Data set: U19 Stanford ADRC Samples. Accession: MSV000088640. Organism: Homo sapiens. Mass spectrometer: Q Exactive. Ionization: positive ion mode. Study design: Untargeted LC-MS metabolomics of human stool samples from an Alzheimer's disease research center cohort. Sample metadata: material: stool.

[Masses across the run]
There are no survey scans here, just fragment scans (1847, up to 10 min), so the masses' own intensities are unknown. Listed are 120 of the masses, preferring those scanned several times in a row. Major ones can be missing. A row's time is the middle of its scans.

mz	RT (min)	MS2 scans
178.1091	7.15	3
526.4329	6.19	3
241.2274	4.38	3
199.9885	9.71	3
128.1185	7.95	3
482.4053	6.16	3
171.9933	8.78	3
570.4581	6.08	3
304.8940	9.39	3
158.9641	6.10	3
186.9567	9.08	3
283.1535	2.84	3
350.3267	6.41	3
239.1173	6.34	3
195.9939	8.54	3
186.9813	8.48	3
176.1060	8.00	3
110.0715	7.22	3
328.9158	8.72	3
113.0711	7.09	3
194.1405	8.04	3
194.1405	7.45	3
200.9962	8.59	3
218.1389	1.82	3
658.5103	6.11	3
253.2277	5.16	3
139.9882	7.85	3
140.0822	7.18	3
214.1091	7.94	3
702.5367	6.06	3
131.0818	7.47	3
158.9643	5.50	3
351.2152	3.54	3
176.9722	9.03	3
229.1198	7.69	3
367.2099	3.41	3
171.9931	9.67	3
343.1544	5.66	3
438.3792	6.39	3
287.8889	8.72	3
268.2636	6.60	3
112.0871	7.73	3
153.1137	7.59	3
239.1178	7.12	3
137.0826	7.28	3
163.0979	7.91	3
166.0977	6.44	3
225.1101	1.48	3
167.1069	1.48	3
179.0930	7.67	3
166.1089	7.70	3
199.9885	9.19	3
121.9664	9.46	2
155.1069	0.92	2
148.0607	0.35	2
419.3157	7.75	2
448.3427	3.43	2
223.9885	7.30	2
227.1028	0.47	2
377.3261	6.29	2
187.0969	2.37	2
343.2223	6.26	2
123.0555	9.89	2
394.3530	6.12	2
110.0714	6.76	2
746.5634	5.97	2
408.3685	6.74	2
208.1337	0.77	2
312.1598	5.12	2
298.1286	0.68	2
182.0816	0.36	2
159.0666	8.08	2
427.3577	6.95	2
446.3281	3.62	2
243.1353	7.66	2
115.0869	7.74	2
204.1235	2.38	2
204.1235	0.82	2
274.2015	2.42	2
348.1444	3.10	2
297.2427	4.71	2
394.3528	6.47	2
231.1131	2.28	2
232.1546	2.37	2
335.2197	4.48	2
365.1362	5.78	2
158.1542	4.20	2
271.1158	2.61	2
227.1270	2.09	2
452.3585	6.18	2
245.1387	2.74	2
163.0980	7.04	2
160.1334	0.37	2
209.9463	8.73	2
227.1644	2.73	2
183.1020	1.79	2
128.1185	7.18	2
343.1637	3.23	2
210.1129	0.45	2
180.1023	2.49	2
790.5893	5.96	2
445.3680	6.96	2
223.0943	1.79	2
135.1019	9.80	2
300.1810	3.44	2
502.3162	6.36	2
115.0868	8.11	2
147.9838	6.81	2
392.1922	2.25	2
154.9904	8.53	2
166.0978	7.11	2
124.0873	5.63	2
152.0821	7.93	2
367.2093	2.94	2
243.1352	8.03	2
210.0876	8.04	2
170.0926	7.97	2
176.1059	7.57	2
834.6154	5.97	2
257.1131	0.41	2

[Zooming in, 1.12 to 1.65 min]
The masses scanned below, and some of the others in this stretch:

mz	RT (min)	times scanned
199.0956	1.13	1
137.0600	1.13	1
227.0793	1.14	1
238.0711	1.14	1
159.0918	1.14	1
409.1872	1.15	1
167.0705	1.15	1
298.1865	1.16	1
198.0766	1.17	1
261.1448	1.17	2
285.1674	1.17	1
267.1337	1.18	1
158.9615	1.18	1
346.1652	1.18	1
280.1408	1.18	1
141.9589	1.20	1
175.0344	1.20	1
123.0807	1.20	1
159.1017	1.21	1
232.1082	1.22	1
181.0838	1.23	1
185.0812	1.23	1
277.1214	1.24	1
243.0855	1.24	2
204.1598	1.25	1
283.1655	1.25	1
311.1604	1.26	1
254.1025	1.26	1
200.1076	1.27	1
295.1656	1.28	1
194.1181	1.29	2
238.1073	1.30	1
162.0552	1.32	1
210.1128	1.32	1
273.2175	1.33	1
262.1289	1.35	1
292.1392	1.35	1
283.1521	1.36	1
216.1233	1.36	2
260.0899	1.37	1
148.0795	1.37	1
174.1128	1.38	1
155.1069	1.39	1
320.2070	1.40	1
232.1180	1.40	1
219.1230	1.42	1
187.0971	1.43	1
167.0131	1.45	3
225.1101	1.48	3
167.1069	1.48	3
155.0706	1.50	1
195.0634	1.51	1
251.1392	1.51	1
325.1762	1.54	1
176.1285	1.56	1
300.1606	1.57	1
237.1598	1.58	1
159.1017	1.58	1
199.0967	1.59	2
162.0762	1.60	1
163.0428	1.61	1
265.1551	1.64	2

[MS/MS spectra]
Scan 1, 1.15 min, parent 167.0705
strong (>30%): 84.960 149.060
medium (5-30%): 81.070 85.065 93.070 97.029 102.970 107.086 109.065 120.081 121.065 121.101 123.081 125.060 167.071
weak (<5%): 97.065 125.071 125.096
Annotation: Likely formula C9H10O3 ([M+H]+, ion C9H11O3+). Much of the strong signal is not assigned to this ion.

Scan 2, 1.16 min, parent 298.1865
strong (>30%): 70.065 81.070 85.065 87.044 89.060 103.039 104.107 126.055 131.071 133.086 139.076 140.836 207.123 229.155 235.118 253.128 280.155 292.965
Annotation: Composition C12H28NO7+; not identified further. This scan alone may not settle the call.
Peaks: 81.070: C6H9+ | 85.065: C5H9O+ | 87.044: C4H7O2+ | 89.060: C4H9O2+ | 103.039: C4H7O3+ | 131.071: C6H11O3+ | 133.086: C6H13O3+ | 139.076: C8H11O2+ | 207.123: C9H19O5+ (loss of C3H9NO2) | 235.118: C10H19O6+ | 253.128: C10H21O7+ (loss of C2H7N)

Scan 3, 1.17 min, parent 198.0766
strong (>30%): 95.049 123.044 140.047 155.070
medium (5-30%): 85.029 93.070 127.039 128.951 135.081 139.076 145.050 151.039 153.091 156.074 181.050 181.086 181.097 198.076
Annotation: Tentative composition C9H12NO4+.
Peaks: 85.029: C4H5O2+ | 93.070: C7H9+ | 95.049: C6H7O+ | 123.044: C7H7O2+ (loss of C2H5NO2) | 127.039: C6H7O3+ (loss of C3H5NO) | 139.076: C8H11O2+ (loss of CHNO2) | 140.047: C7H8O3+• | 145.050: C6H9O4+ (loss of C3H3N) | 151.039: C8H7O3+ (loss of CH5NO) | 155.070: C8H11O3+ (loss of HNCO) | 181.050: C9H9O4+ (loss of NH3) | 198.076: C9H12NO4+ (precursor)

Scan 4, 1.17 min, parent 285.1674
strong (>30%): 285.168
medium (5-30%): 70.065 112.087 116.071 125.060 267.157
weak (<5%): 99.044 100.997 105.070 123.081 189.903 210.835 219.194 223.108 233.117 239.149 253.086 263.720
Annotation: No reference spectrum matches. Formula candidates: C11H21N6O3+ 0.81. The first would be C11H20N6O3 as [M+H]+. If C11H21N6O3+: assigned product ions: 267.157 C11H19N6O2+, 125.060 C7H9O2+, 116.071 C5H10NO2+, 112.087 C5H10N3+, 100.997 C2HN2O3+, 99.044 C5H7O2+, 70.065 C4H8N+. Losses from the precursor: H2O to 267.157.

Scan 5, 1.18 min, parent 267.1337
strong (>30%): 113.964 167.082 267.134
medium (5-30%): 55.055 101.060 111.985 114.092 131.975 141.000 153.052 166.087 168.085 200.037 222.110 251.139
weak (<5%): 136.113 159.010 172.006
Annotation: Tentative composition C13H19N2O4+. This ion alone may not settle the call.
Peaks: 55.055: C4H7+ | 101.060: C5H9O2+ | 114.092: C6H12NO+ | 136.113: C9H14N+ | 166.087: C9H12NO2+ | 167.082: C8H11N2O2+ | 267.134: C13H19N2O4+ (precursor)

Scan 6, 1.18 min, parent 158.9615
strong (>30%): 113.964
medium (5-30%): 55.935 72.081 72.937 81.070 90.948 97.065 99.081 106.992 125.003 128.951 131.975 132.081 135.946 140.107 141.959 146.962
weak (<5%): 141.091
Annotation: Likely salt cluster ion.

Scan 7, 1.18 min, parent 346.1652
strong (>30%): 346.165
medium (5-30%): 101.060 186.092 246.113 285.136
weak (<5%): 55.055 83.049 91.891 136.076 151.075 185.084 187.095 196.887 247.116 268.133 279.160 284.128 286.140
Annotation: Tentative composition C19H24NO5+. This scan alone may not settle the call.
Peaks: 55.055: C4H7+ | 83.049: C5H7O+ | 101.060: C5H9O2+ | 136.076: C8H10NO+ | 151.075: C9H11O2+ | 185.084: C12H11NO+• | 186.092: C12H12NO+ | 246.113: C14H16NO3+ | 284.128: C17H18NO3+ (loss of C2H6O2) | 285.136: C17H19NO3+• | 346.165: C19H24NO5+ (precursor)

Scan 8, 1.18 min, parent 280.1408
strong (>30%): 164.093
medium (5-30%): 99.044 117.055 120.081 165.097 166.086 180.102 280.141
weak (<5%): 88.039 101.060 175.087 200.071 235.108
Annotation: [M+H]+ of C12H17N5O3; best candidate, uncertain: N6-Ethyl-deoxyadenosine, CCNc1ncnc2c1ncn2C1CC(O)C(CO)O1. Class: Purine nucleosides.
Structure candidates for C12H17N5O3 [M+H]+, most likely first: 0.51 N6-Ethyl-deoxyadenosine, CCNc1ncnc2c1ncn2C1CC(O)C(CO)O1 | 0.49 other
Peaks: 88.039: C3H6NO2+ | 99.044: C5H7O2+ | 117.055: C5H9O3+ | 120.081: C8H10N+ | 164.093: C7H10N5+ | 166.086: C9H12NO2+ | 180.102: C10H14NO2+ | 280.141: C12H18N5O3+ (precursor)

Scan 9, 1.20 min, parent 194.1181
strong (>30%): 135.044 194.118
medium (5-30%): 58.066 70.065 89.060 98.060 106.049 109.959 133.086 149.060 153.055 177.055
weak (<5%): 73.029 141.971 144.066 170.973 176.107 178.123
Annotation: Likely formula C11H15NO2 ([M+H]+, ion C11H16NO2+).
Peaks: 58.066: C3H8N+ | 70.065: C4H8N+ | 73.029: C3H5O2+ | 98.060: C5H8NO+ (loss of C6H8O) | 135.044: C8H7O2+ (loss of C3H9N) | 149.060: C9H9O2+ (loss of C2H7N) | 176.107: C11H14NO+ (loss of H2O) | 194.118: C11H16NO2+ (precursor)

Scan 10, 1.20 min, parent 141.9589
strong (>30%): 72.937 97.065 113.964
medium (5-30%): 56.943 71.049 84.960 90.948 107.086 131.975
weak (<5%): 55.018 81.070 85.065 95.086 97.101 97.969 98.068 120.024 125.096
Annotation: Probably not a sample metabolite as such: iron adduct ion, FeC3H4NO2+.

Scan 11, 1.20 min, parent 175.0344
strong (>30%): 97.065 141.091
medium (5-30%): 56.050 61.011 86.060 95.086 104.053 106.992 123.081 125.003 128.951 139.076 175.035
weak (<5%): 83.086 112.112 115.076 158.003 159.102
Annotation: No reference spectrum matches. No confident formula.

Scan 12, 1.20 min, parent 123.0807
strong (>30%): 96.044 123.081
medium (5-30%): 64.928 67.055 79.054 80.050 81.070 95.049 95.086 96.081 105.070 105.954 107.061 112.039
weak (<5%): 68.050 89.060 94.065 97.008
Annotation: Composition C8H11O+; not identified further.

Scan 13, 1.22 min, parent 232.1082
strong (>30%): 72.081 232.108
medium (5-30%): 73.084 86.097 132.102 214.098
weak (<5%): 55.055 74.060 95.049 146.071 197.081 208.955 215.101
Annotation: Tentative composition C12H14N3O2+.
Peaks: 55.055: C4H7+ | 72.081: C4H10N+ | 214.098: C12H12N3O+ (loss of H2O) | 232.108: C12H14N3O2+ (precursor)

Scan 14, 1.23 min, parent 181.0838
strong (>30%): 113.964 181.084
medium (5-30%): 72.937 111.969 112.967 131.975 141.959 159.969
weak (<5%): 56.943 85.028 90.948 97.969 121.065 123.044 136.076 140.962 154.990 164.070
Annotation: Composition C8H14NaO3+; not identified further. This ion alone may not settle the call. Much of the strong signal is not assigned to this ion.

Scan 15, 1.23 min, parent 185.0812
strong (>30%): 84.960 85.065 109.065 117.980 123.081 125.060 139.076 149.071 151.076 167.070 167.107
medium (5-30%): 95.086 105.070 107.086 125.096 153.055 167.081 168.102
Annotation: Likely formula C9H12O4 ([M+H]+, ion C9H13O4+).
Peaks: 85.065: C5H9O+ | 95.086: C7H11+ (loss of C2H2O4) | 105.070: C8H9+ (loss of CH4O4) | 107.086: C8H11+ (loss of CH2O4) | 109.065: C7H9O+ (loss of C2H4O3) | 123.081: C8H11O+ (loss of CH2O3) | 125.060: C7H9O2+ (loss of C2H4O2) | 139.076: C8H11O2+ (loss of CH2O2) | 153.055: C8H9O3+ (loss of CH4O) | 167.070: C9H11O3+ (loss of H2O)

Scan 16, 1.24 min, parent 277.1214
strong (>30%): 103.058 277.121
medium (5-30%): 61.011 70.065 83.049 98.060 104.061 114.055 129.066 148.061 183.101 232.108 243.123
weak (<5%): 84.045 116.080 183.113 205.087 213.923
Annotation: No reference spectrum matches. Formula candidates: C11H21N2O4S+ 0.17. By mass alone: 148.061 C5H10NO4+, 129.066 C5H9N2O2+, 114.055 C5H8NO2+, 98.060 C5H8NO+, 83.049 C5H7O+, 70.065 C4H8N+.

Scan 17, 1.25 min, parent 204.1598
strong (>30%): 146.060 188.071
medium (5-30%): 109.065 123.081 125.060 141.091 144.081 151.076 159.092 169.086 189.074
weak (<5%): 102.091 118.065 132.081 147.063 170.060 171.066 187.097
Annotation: Tentative composition C10H22NO3+. The call may need more than this one scan. Much of the strong signal is not assigned to this ion.

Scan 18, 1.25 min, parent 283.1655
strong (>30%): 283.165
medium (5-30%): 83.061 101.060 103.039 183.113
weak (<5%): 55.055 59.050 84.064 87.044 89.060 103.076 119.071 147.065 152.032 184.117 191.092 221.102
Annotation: Tentative composition C14H23N2O4+.
Structure candidates for C14H23N2O4 [M]+, most likely first: 0.16 Cc1n(CCCCC(=O)O)cc[n+]1CCCCC(=O)O (in silico) | 0.84 other
Peaks: 55.055: C4H7+ | 59.050: C3H7O+ | 83.061: C4H7N2+ | 87.044: C4H7O2+ | 101.060: C5H9O2+ | 103.039: C4H7O3+ | 103.076: C5H11O2+ | 119.071: C5H11O3+ | 147.065: C6H11O4+ | 183.113: C9H15N2O2+ | 283.165: C14H23N2O4+ (precursor)

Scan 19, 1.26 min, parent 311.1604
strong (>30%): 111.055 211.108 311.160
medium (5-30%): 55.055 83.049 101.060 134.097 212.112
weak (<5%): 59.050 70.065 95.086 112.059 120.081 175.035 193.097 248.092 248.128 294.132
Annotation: Composition C15H23N2O5+; not identified further. Class: Carboxylic acids and derivatives. This scan alone may not settle the call.
Peaks: 55.055: C4H7+ | 83.049: C5H7O+ | 101.060: C5H9O2+ | 111.055: C5H7N2O+ | 120.081: C8H10N+ | 134.097: C9H12N+ | 175.035: C5H7N2O5+ | 211.108: C10H15N2O3+ | 311.160: C15H23N2O5+ (precursor)

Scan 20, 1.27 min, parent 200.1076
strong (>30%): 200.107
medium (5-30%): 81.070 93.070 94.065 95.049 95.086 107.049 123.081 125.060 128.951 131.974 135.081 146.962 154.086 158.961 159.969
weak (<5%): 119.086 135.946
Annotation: Likely formula C13H13NO ([M+H]+, ion C13H14NO+).

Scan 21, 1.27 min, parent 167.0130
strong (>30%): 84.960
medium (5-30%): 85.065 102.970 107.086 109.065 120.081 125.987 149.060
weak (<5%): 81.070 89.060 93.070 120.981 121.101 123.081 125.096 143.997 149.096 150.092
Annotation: Probably not a sample metabolite as such: calcium adduct ion, CaC5H7N2O2+.

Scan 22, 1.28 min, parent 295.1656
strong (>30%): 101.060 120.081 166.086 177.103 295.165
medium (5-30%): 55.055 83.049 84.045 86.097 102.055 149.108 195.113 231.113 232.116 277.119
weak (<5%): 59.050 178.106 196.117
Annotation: Likely formula C15H22N2O4 ([M+H]+, ion C15H23N2O4+). Class: Carboxylic acids and derivatives. This scan alone may not settle the call.
Structure candidates for C15H22N2O4 [M+H]+, most likely first: 0.06 Ile-Tyr, CCC(C)C(N)C(=O)NC(Cc1ccc(O)cc1)C(=O)O | 0.04 H-Leu-Tyr-OH, CC(C)CC(N)C(=O)NC(Cc1ccc(O)cc1)C(=O)O | 0.90 other
Peaks: 55.055: C4H7+ | 59.050: C3H7O+ | 83.049: C5H7O+ | 84.045: C4H6NO+ | 86.097: C5H12N+ | 101.060: C5H9O2+ | 102.055: C4H8NO2+ | 120.081: C8H10N+ | 149.108: C9H13N2+ | 166.086: C9H12NO2+ | 177.103: C10H13N2O+ | 195.113: C10H15N2O2+ | 231.113: C13H15N2O2+ | 295.165: C15H23N2O4+ (precursor)

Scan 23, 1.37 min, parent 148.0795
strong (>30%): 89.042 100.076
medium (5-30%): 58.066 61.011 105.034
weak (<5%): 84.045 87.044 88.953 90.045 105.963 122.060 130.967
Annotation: Likely formula C6H13NOS ([M+H]+, ion C6H14NOS+).
Structure candidates for C6H13NOS [M+H]+, most likely first: 0.17 N-(3-methylsulfanylpropyl)acetamide, CSCCCNC(C)=O | 0.83 other
Peaks: 58.066: C3H8N+ (loss of C3H6OS) | 61.011: C2H5S+ (loss of C4H9NO) | 89.042: C4H9S+ (loss of C2H5NO) | 100.076: C5H10NO+ (loss of CH4S)

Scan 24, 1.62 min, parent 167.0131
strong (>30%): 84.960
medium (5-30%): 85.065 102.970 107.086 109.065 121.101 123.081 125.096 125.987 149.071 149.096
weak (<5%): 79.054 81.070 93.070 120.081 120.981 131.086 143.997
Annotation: Probably not a sample metabolite as such: calcium adduct ion, CaC5H7N2O2+.

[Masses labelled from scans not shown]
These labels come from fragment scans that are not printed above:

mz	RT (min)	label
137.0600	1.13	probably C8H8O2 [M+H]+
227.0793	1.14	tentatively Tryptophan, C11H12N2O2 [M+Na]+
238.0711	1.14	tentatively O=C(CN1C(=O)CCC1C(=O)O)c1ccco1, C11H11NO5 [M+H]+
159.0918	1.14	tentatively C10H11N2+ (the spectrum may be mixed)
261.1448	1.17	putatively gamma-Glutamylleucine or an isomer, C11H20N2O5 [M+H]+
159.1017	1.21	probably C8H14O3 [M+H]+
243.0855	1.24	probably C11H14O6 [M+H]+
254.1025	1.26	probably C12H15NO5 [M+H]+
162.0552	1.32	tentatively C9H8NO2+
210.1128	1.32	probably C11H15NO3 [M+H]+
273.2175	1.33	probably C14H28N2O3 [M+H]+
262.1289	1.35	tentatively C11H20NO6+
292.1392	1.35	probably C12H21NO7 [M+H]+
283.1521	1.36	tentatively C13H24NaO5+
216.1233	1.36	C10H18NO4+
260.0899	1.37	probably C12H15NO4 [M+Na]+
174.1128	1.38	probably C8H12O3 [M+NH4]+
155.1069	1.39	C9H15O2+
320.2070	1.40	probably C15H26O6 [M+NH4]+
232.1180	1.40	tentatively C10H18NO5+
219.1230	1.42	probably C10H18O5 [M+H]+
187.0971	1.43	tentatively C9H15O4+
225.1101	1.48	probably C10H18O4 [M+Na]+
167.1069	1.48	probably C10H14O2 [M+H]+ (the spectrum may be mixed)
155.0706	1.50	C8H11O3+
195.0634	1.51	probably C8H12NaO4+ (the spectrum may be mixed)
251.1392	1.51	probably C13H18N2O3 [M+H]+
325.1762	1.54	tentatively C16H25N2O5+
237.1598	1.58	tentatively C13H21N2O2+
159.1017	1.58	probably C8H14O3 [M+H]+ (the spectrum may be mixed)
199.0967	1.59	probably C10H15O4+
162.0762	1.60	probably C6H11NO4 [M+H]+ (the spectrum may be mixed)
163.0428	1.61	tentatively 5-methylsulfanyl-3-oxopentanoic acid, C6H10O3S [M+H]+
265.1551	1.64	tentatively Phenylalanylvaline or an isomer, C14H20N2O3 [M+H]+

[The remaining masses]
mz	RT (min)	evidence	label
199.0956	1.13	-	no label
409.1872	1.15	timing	probably [2M+H]+ of the molecule that gives 227.0793 (tentatively Tryptophan)
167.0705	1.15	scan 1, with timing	probably [M+H-H2O]+ of the molecule that gives 185.0812 (C9H12O4)
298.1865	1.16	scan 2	probably C12H28NO7+
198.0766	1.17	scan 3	tentatively C9H12NO4+
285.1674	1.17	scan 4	no label
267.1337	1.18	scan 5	tentatively C13H19N2O4+
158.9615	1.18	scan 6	probably a salt cluster ion
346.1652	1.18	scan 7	tentatively C19H24NO5+
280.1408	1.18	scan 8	tentatively N6-Ethyl-deoxyadenosine, C12H17N5O3 [M+H]+
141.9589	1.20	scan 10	probably an iron adduct ion
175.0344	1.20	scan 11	no label
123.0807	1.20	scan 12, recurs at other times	probably C8H11O+ (perhaps background, or a peak's tail)
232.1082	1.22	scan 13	tentatively C12H14N3O2+
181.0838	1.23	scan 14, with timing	probably [M+Na]+ of the molecule that gives 159.1017 (C8H14O3)
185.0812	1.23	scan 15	probably C9H12O4 [M+H]+
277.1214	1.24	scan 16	no label
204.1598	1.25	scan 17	tentatively C10H22NO3+ (the spectrum may be mixed)
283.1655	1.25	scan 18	tentatively C14H23N2O4+
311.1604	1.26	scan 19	probably C15H23N2O5+
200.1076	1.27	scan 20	probably C13H13NO [M+H]+
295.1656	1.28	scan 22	probably C15H22N2O4 [M+H]+
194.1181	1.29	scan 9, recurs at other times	probably C11H15NO2 [M+H]+ (perhaps background, or a peak's tail)
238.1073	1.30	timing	probably [M+H]+ of the molecule that gives 260.0899 (C12H15NO4)
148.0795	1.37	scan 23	probably C6H13NOS [M+H]+
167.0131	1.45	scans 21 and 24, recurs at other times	probably a calcium adduct ion (perhaps background, or a peak's tail)
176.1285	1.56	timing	probably [M+NH4]+ of the molecule that gives 159.1017 (C8H14O3)
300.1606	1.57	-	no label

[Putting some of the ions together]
- At 1.14 min, 2 masses probably come from one molecule, tentatively Tryptophan (C11H12N2O2): 227.0793 [M+Na]+ and 409.1872 [2M+H]+.
- At 1.21 min, 2 masses probably come from one molecule, C8H14O3: 159.1017 [M+H]+ and 181.0838 [M+Na]+.
- At 1.23 min, 2 masses probably come from one molecule, C9H12O4: 185.0812 [M+H]+ and 167.0705 [M+H-H2O]+.
- At 1.37 min, 2 masses probably come from one molecule, C12H15NO4: 260.0899 [M+Na]+ and 238.1073 [M+H]+.
- At 1.58 min, 2 masses probably come from one molecule, C8H14O3: 159.1017 [M+H]+ and 176.1285 [M+NH4]+.